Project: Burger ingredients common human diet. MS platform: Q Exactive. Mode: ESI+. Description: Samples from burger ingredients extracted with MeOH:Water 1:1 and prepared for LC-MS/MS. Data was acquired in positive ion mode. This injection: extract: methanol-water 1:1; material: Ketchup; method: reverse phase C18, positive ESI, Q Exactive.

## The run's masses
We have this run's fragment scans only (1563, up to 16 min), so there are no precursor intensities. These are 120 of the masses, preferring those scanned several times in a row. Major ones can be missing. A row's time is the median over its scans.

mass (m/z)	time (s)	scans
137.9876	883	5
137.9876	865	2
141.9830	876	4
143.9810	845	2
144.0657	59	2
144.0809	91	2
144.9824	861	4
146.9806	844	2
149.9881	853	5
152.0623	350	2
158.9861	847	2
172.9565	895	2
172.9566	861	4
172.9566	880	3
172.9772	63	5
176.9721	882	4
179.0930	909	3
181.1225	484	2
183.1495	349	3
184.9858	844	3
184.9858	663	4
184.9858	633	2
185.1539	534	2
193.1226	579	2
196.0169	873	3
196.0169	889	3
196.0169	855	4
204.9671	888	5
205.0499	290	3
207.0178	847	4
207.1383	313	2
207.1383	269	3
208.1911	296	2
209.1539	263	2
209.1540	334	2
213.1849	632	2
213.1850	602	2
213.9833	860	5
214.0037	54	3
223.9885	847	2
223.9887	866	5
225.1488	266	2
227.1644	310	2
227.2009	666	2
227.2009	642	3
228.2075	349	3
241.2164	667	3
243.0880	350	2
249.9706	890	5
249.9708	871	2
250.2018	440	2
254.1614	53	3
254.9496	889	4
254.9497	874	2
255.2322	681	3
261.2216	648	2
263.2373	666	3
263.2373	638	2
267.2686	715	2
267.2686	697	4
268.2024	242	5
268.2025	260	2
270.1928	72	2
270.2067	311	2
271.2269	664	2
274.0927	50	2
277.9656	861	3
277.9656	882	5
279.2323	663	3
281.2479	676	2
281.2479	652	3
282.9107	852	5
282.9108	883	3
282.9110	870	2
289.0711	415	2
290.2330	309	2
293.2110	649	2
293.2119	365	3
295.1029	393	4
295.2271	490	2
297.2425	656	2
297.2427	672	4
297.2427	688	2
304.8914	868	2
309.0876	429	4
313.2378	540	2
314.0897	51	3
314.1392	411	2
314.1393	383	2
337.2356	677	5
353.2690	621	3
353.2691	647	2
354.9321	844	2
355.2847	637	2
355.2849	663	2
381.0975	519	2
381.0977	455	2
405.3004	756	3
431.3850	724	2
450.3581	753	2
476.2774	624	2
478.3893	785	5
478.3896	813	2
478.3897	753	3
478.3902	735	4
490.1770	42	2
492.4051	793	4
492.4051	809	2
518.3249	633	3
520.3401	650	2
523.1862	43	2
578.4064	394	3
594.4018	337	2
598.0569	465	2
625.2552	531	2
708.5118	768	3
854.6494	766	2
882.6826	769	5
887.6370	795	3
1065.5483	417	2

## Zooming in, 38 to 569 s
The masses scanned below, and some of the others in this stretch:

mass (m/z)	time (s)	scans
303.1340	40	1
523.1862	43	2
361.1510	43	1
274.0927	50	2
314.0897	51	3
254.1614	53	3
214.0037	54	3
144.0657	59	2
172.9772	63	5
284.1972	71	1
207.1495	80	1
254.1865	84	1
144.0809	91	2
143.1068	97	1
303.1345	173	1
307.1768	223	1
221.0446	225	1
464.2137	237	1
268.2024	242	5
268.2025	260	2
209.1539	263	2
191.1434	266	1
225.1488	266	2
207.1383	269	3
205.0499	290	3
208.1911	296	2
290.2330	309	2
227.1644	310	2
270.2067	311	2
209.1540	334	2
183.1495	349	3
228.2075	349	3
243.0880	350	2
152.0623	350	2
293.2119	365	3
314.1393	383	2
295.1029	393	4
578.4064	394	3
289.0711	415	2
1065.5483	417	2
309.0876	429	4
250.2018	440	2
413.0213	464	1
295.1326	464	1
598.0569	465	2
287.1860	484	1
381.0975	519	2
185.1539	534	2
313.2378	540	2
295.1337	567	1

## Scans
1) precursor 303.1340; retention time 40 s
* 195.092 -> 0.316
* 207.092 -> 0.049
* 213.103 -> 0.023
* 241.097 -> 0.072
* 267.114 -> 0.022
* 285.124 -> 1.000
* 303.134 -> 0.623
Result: The ion is C16H19N2O4+. Confidence 0.99.
Annotated peaks: 303.134: precursor | 285.124: C16H17N2O3+ loss of H2O | 241.097: C14H13N2O2+ loss of C2H6O2 | 207.092: C14H11N2+ | 195.092: C13H11N2+
Candidates for C16H18N2O4 [M+H]+, with the chance of each: Aspergillspin B, OCC(O)C(O)CC(O)c1nccc2c1[nH]c1ccccc12 22% | not listed 78%

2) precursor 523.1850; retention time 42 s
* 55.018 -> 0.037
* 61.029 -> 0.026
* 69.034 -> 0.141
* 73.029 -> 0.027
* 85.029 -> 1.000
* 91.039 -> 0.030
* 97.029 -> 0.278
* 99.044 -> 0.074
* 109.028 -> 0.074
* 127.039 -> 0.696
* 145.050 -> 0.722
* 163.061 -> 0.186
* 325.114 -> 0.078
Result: Level 4: C22H34O12S | [M+H]+.
Annotated peaks: 325.114: C12H21O10+ | 163.061: C6H11O5+ | 145.050: C6H9O4+ | 127.039: C6H7O3+ | 109.028: C6H5O2+ | 99.044: C5H7O2+ | 97.029: C5H5O2+ | 85.029: C4H5O2+ | 69.034: C4H5O+

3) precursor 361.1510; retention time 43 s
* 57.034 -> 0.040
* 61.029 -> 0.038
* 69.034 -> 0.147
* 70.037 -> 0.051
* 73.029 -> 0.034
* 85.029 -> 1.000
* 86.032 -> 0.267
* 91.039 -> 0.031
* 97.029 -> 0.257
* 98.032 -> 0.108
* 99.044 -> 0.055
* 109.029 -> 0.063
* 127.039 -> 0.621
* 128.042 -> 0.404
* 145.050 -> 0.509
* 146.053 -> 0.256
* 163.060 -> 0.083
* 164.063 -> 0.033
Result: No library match. Formula candidates: C17H21N4O5+, score 0.10. Fragments with one fitting formula: 163.060 C6H11O5+, 145.050 C6H9O4+, 127.039 C6H7O3+, 109.029 C6H5O2+, 99.044 C5H7O2+, 97.029 C5H5O2+, 85.029 C4H5O2+, 69.034 C4H5O+.

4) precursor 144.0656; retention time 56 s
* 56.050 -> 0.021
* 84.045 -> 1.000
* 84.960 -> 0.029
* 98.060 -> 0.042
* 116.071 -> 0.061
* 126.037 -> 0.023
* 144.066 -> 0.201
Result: The ion is C6H10NO3+. Confidence 1.00. Class: Carboxylic acids and derivatives.
Annotated peaks: 144.066: precursor | 116.071: C5H10NO2+ loss of CO | 98.060: C5H8NO+ loss of CH2O2 | 84.045: C4H6NO+ loss of C2H4O2

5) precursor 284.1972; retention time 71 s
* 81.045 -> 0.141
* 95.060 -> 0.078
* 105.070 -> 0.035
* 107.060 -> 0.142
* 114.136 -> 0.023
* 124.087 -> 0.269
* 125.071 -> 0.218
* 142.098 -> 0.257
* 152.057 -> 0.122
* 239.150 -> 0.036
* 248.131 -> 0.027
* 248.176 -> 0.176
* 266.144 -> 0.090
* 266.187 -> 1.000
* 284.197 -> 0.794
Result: Likely formula C14H25N3O3 ([M+H]+, ion C14H26N3O3+). Confidence 0.98.
Annotated peaks: 284.197: precursor | 266.187: C14H24N3O2+ loss of H2O | 248.176: C14H22N3O+ loss of 2 H2O | 142.098: C6H12N3O+ | 125.071: C6H9N2O+ | 124.087: C6H10N3+ | 107.060: C6H7N2+ | 95.060: C5H7N2+ | 81.045: C4H5N2+
Candidates for C14H25N3O3 [M+H]+, with the chance of each: CCCCCC(O)CC(=O)NC(CO)Cc1cnc[nH]1 (in silico) 7% | CCC(O)CCCCC(=O)NC(CO)Cc1cnc[nH]1 (in silico) 3% | O=C(CCCCCCCO)NC(CO)Cc1cnc[nH]1 (in silico) 3% | not listed 87%

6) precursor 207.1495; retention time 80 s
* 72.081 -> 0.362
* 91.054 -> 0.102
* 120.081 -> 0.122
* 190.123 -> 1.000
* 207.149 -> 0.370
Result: Likely formula C12H18N2O ([M+H]+, ion C12H19N2O+). Confidence 1.00. Class: Benzene and substituted derivatives.
Annotated peaks: 207.149: precursor | 190.123: C12H16NO+ loss of NH3 | 120.081: C8H10N+ loss of C4H9NO | 91.054: C7H7+ | 72.081: C4H10N+
Candidates for C12H18N2O [M+H]+, with the chance of each: N-(4-aminobutyl)-2-phenylacetamide, NCCCCNC(=O)Cc1ccccc1 (in silico) 22% | not listed 78%

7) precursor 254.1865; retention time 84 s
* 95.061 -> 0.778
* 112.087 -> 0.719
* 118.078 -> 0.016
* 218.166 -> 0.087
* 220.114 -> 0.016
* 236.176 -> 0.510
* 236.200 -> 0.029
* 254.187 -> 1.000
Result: Likely formula C13H23N3O2 ([M+H]+, ion C13H24N3O2+). Confidence 0.97.
Annotated peaks: 254.187: precursor | 236.176: C13H22N3O+ loss of H2O | 218.166: C13H20N3+ loss of 2 H2O | 112.087: C5H10N3+ | 95.061: C5H7N2+
Candidates for C13H23N3O2 [M+H]+, with the chance of each: CCCCCC(O)CC(=O)NCCc1cnc[nH]1 (in silico) 14% | not listed 86%

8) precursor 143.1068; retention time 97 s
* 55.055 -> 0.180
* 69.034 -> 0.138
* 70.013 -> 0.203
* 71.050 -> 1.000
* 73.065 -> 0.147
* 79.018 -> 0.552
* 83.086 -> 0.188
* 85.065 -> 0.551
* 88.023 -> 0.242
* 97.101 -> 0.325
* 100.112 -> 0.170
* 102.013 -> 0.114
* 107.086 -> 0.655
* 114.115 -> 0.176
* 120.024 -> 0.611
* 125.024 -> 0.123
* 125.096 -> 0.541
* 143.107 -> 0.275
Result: The ion is C8H15O2+. Confidence 1.00.
Annotated peaks: 143.107: precursor | 125.096: C8H13O+ loss of H2O | 107.086: C8H11+ loss of 2 H2O | 97.101: C7H13+ loss of CH2O2 | 85.065: C5H9O+ loss of C3H6O | 83.086: C6H11+ loss of C2H4O2 | 73.065: C4H9O+ loss of C4H6O | 71.050: C4H7O+ loss of C4H8O | 69.034: C4H5O+ loss of C4H10O | 55.055: C4H7+ loss of C4H8O2

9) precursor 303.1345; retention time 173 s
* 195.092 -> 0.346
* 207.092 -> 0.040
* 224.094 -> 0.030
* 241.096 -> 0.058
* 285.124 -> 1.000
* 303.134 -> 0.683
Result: The ion is C16H19N2O4+. Confidence 0.99.
Annotated peaks: 303.134: precursor | 285.124: C16H17N2O3+ loss of H2O | 207.092: C14H11N2+ | 195.092: C13H11N2+
Candidates for C16H18N2O4 [M+H]+, with the chance of each: Aspergillspin B, OCC(O)C(O)CC(O)c1nccc2c1[nH]c1ccccc12 39% | not listed 61%

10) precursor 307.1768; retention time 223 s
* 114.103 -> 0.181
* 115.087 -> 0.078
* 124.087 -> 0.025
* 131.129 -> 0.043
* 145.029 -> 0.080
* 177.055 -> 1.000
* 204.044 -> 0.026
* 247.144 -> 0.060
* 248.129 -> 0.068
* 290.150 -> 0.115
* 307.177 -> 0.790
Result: Tentative: Feruloyl agmatine (C15H22N4O3, [M+H]+), COc1cc(C=CC(=O)NCCCCN=C(N)N)ccc1O, or a close isomer. Belongs to Phenylpropanoids and polyketides > Cinnamic acids and derivatives.
Annotated peaks: 307.177: precursor | 177.055: C10H9O3+ | 145.029: C9H5O2+ | 131.129: C5H15N4+ | 114.103: C5H12N3+

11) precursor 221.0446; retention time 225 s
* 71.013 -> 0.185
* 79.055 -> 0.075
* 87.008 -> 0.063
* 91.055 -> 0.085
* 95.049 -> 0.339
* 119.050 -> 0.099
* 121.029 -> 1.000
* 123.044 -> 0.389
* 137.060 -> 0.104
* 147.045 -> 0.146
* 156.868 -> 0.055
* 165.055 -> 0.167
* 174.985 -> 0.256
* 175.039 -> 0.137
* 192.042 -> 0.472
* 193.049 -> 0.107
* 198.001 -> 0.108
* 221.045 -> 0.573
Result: The ion is C11H9O5+. Confidence 1.00.
Annotated peaks: 221.045: precursor | 193.049: C10H9O4+ loss of CO | 192.042: C10H8O4+• | 175.039: C10H7O3+ loss of CH2O2 | 165.055: C9H9O3+ loss of C2O2 | 147.045: C9H7O2+ loss of C2H2O3 | 137.060: C8H9O2+ loss of C3O3 | 123.044: C7H7O2+ loss of C4H2O3 | 121.029: C7H5O2+ | 119.050: C8H7O+ | 91.055: C7H7+ | 87.008: C3H3O3+ | 71.013: C3H3O2+

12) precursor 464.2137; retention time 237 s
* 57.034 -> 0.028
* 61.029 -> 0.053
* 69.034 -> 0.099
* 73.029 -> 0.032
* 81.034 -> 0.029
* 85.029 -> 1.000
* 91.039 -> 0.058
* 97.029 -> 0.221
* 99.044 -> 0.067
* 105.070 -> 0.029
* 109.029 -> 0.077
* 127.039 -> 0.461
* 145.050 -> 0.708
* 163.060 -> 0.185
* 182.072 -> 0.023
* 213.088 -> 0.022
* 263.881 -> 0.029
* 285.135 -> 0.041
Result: Likely formula C20H30O11 ([M+NH4]+, ion C20H34NO11+). Confidence 1.00. Class: Organooxygen compounds.
Annotated peaks: 285.135: C14H21O6+ | 163.060: C6H11O5+ | 145.050: C6H9O4+ | 127.039: C6H7O3+ | 109.029: C6H5O2+ | 99.044: C5H7O2+ | 97.029: C5H5O2+ | 91.039: C3H7O3+ | 85.029: C4H5O2+ | 69.034: C4H5O+ | 61.029: C2H5O2+
Candidates for C20H30O11 [M+NH4]+, with the chance of each: OCC1OC(OCC2OC(OCCc3ccccc3)C(O)C(O)C2O)C(O)C(O)C1O 13% | Phenethyl sophoroside, OCC1OC(OC2C(OCCc3ccccc3)OC(CO)C(O)C2O)C(O)C(O)C1O 7% | not listed 80%

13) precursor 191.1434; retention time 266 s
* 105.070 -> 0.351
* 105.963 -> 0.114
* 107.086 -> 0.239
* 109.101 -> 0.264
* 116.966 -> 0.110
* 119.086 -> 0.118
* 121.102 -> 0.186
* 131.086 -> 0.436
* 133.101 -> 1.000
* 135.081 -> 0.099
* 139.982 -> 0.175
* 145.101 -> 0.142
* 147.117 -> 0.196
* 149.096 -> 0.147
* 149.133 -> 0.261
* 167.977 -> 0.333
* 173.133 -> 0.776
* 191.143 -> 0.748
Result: The ion is C13H19O+. Confidence 1.00.
Annotated peaks: 191.143: precursor | 173.133: C13H17+ loss of H2O | 149.133: C11H17+ loss of C2H2O | 149.096: C10H13O+ loss of C3H6 | 147.117: C11H15+ loss of C2H4O | 145.101: C11H13+ loss of C2H6O | 135.081: C9H11O+ loss of C4H8 | 133.101: C10H13+ loss of C3H6O | 131.086: C10H11+ loss of C3H8O | 121.102: C9H13+ loss of C4H6O | 119.086: C9H11+ loss of C4H8O | 109.101: C8H13+ loss of C5H6O | 107.086: C8H11+ loss of C5H8O | 105.070: C8H9+ loss of C5H10O

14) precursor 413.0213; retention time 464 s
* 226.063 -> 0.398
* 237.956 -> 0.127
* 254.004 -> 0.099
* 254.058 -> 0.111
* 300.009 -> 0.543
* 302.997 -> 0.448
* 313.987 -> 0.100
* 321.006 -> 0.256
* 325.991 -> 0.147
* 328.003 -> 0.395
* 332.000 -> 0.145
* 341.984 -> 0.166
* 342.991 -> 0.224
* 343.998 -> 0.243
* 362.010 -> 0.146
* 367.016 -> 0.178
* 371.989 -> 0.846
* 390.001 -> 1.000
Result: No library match. Formula: undetermined. Losses from the precursor: CH2O2 to 367.016.

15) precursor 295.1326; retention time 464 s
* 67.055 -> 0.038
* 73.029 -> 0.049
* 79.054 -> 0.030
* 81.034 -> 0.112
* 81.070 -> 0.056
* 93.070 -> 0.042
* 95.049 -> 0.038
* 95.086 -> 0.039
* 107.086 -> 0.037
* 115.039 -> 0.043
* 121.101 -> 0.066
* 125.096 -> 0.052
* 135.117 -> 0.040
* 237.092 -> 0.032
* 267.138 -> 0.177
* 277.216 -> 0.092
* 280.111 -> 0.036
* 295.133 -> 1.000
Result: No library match. Formula: undetermined. Losses from the precursor: CO to 267.138. Fragments with one fitting formula: 135.117 C10H15+, 125.096 C8H13O+, 121.101 C9H13+, 115.039 C5H7O3+, 107.086 C8H11+, 95.086 C7H11+, 95.049 C6H7O+, 93.070 C7H9+, 81.070 C6H9+, 81.034 C5H5O+, 79.054 C6H7+, 73.029 C3H5O2+, 67.055 C5H7+.

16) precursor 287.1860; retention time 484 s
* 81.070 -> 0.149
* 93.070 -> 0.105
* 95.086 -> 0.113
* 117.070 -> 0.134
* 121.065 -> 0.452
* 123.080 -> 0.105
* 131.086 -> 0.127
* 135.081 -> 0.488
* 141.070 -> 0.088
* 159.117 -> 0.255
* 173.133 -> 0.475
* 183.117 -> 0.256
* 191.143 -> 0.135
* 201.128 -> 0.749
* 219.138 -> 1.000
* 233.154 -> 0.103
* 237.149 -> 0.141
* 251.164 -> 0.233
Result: Likely formula C15H26O5 ([M+H]+, ion C15H27O5+). Confidence 0.72.
Annotated peaks: 251.164: C15H23O3+ loss of 2 H2O | 237.149: C14H21O3+ | 233.154: C15H21O2+ loss of 3 H2O | 219.138: C14H19O2+ | 201.128: C14H17O+ | 191.143: C13H19O+ | 183.117: C14H15+ | 173.133: C13H17+ | 159.117: C12H15+ | 141.070: C11H9+ | 135.081: C9H11O+ | 131.086: C10H11+ | 123.080: C8H11O+ | 121.065: C8H9O+ | 117.070: C9H9+ | 95.086: C7H11+ | 93.070: C7H9+ | 81.070: C6H9+

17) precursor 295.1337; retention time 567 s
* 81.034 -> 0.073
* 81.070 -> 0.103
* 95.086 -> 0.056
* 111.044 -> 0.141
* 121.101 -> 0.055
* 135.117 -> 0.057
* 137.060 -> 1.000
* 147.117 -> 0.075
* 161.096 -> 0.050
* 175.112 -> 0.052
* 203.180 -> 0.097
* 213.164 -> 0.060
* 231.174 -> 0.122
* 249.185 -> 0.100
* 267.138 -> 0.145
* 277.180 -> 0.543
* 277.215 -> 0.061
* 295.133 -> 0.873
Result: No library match. Formula: undetermined. Losses from the precursor: CO to 267.138. Fragments with one fitting formula: 147.117 C11H15+, 121.101 C9H13+, 111.044 C6H7O2+, 95.086 C7H11+, 81.070 C6H9+, 81.034 C5H5O+.

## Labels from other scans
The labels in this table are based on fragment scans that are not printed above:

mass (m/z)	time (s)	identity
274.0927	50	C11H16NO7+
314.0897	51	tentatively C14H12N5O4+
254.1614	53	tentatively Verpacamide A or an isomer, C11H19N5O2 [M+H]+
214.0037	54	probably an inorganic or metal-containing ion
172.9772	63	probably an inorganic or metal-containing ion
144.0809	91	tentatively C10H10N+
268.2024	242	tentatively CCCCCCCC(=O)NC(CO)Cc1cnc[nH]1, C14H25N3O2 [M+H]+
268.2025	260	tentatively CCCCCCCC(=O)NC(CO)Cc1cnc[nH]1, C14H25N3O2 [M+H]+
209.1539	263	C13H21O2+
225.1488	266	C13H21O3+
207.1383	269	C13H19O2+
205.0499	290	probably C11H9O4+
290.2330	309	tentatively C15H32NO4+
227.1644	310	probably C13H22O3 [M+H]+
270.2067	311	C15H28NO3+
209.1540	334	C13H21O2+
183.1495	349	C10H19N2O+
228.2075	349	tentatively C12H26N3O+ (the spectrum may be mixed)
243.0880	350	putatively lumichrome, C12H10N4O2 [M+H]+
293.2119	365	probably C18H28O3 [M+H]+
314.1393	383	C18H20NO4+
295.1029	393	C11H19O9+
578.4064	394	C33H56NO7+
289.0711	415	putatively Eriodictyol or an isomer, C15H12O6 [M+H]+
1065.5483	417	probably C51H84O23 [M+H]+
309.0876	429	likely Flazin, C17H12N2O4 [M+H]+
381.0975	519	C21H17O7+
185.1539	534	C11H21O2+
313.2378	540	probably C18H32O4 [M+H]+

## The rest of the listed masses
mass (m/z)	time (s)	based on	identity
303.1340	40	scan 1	C16H19N2O4+
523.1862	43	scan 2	probably C22H34O12S [M+H]+
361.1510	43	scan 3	unknown
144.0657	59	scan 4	C6H10NO3+
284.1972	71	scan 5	probably C14H25N3O3 [M+H]+
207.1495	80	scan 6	probably C12H18N2O [M+H]+
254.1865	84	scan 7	probably C13H23N3O2 [M+H]+
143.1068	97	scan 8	C8H15O2+
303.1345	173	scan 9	C16H19N2O4+
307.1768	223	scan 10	tentatively Feruloyl agmatine or an isomer, C15H22N4O3 [M+H]+
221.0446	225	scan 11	C11H9O5+
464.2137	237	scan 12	probably C20H30O11 [M+NH4]+
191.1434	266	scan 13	C13H19O+
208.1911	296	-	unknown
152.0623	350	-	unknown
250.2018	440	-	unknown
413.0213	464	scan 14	unknown
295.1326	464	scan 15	unknown
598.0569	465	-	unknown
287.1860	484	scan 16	probably C15H26O5 [M+H]+
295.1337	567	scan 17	unknown